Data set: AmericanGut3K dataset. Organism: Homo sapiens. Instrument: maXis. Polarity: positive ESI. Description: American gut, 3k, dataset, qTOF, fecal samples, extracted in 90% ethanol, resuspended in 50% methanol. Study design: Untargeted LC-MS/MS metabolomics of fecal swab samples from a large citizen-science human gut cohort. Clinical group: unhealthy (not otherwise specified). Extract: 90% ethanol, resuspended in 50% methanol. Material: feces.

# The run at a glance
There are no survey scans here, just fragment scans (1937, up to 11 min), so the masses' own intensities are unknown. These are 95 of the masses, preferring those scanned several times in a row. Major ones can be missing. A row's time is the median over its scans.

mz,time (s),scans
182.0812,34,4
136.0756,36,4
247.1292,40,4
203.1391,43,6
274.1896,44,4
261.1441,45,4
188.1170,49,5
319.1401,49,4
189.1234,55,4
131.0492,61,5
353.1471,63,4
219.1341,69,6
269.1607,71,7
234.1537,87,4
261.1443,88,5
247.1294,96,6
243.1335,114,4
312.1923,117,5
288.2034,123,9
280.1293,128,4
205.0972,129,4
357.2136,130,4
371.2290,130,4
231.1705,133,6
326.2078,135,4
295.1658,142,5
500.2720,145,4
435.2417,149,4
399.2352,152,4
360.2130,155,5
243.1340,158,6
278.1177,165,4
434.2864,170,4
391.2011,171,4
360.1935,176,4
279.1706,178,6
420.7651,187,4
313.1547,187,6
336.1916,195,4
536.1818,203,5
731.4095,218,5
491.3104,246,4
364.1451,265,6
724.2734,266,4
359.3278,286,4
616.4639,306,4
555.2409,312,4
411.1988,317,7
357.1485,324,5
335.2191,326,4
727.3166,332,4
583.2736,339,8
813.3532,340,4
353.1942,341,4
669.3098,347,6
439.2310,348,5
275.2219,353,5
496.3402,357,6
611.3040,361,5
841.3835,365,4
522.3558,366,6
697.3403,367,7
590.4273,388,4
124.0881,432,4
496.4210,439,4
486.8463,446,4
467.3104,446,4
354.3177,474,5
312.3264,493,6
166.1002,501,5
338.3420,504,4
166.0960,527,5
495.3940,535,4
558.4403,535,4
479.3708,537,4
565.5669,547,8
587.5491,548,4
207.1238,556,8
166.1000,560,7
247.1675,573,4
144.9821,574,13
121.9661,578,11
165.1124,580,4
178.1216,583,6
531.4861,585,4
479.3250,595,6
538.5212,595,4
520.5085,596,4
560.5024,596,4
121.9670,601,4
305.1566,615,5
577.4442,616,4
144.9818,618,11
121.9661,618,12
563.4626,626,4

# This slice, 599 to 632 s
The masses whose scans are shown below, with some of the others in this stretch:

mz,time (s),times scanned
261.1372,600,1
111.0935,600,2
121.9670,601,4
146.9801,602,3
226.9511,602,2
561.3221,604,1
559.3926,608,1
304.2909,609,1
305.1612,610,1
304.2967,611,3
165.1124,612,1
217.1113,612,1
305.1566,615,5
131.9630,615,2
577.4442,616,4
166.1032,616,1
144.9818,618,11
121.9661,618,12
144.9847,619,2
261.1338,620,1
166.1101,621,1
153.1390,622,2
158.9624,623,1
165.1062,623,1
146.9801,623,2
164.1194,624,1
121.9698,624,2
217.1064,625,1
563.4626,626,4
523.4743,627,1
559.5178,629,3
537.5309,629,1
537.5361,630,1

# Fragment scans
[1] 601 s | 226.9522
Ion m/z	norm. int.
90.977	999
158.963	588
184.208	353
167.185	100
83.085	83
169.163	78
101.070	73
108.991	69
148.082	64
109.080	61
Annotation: Reads as salt cluster ion. Confidence 0.80.

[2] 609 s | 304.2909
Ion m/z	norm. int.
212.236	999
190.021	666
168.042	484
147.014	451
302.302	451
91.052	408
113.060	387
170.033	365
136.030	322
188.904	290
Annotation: Not annotated.

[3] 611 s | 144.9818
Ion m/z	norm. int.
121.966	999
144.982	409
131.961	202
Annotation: Reads as inorganic or metal-containing ion. Confidence 0.80.

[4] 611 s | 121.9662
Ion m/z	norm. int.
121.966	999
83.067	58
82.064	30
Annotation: Reads as inorganic or metal-containing ion. A better scan would help confirm this. Confidence 0.68.

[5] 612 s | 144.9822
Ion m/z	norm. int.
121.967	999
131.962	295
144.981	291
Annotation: Reads as inorganic or metal-containing ion. Confidence 0.80.

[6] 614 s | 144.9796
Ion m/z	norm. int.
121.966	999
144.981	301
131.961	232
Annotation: Reads as inorganic or metal-containing ion. Confidence 0.80.

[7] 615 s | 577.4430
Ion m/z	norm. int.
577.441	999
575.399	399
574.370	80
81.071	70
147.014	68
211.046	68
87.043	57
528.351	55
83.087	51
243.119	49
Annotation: Tentative composition C33H62NaO6+. Another ion of the same compound would help confirm this.

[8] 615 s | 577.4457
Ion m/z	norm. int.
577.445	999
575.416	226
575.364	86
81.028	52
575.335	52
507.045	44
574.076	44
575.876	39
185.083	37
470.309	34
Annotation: Tentative composition C33H62NaO6+. Another ion of the same compound would help confirm this.

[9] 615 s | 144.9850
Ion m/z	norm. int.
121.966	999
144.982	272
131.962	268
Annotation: Reads as inorganic or metal-containing ion. A better scan would help confirm this. Confidence 0.57.

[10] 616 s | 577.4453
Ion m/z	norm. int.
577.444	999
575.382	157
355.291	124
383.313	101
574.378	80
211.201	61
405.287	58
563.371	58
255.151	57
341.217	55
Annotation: Tentative composition C33H62NaO6+. Another ion of the same compound would help confirm this.

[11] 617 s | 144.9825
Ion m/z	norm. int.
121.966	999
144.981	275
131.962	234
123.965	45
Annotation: Reads as inorganic or metal-containing ion. Confidence 0.80.

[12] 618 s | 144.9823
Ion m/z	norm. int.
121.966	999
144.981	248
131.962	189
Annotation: Reads as inorganic or metal-containing ion. Confidence 0.80.

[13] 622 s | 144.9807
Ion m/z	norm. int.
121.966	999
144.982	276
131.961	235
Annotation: Reads as inorganic or metal-containing ion. Confidence 0.80.

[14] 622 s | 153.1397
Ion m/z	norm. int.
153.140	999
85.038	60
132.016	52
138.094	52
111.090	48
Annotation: Tentative composition C9H17N2+. A better scan would help confirm this.

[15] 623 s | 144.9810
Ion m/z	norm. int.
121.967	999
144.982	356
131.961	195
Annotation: Reads as inorganic or metal-containing ion. Confidence 0.80.

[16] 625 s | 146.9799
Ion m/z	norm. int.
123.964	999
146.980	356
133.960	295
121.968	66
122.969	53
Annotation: Reads as inorganic or metal-containing ion. Confidence 0.80.

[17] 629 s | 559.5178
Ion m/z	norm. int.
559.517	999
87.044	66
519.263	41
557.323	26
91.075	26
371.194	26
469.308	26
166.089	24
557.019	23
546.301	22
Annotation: Tentative composition C34H68N2NaO2+. Another ion of the same compound would help confirm this.

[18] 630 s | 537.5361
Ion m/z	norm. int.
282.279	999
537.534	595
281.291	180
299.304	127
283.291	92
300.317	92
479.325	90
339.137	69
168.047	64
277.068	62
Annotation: Likely formula C34H68N2O2 ([M+H]+, ion C34H69N2O2+). Confidence 0.81.
Ranked candidates for C34H68N2O2 [M+H]+:
  N-[2-(hexadecanoylamino)ethyl]hexadecanamide, CCCCCCCCCCCCCCCC(=O)NCCNC(=O)CCCCCCCCCCCCCCC, p=0.33
  2-hexyl-N-[2-(2-hexyldecanoylamino)ethyl]decanamide, CCCCCCCCC(CCCCCC)C(=O)NCCNC(=O)C(CCCCCC)CCCCCCCC, p=0.05
  not listed, p=0.62
Fragment ions:
  282.279 = C18H36NO+
  537.534 = C34H69N2O2+ (precursor)

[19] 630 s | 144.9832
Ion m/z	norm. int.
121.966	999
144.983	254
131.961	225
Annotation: Reads as inorganic or metal-containing ion. Confidence 0.80.

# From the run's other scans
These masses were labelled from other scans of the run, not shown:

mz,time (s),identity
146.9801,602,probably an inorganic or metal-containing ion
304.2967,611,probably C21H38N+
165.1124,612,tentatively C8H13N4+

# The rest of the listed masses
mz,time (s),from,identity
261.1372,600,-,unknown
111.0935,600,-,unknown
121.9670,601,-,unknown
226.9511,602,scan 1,probably a salt cluster ion
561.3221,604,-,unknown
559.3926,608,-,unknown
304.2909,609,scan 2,unknown
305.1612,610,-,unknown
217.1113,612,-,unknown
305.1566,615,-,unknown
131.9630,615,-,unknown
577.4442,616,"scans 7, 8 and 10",tentatively C33H62NaO6+
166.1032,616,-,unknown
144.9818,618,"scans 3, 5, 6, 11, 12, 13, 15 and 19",probably an inorganic or metal-containing ion
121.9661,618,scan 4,probably an inorganic or metal-containing ion
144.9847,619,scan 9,probably an inorganic or metal-containing ion
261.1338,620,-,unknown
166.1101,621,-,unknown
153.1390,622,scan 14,tentatively C9H17N2+
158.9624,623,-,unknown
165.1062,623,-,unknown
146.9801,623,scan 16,probably an inorganic or metal-containing ion
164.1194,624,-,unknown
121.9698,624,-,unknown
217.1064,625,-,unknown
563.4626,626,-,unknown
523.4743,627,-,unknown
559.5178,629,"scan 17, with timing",probably [M+Na]+ of the molecule that gives 537.5361 (C34H68N2O2)
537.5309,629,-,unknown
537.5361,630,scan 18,probably C34H68N2O2 [M+H]+

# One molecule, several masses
- At 630 s, 2 masses probably come from one molecule, C34H68N2O2: 537.5361 [M+H]+ and 559.5178 [M+Na]+.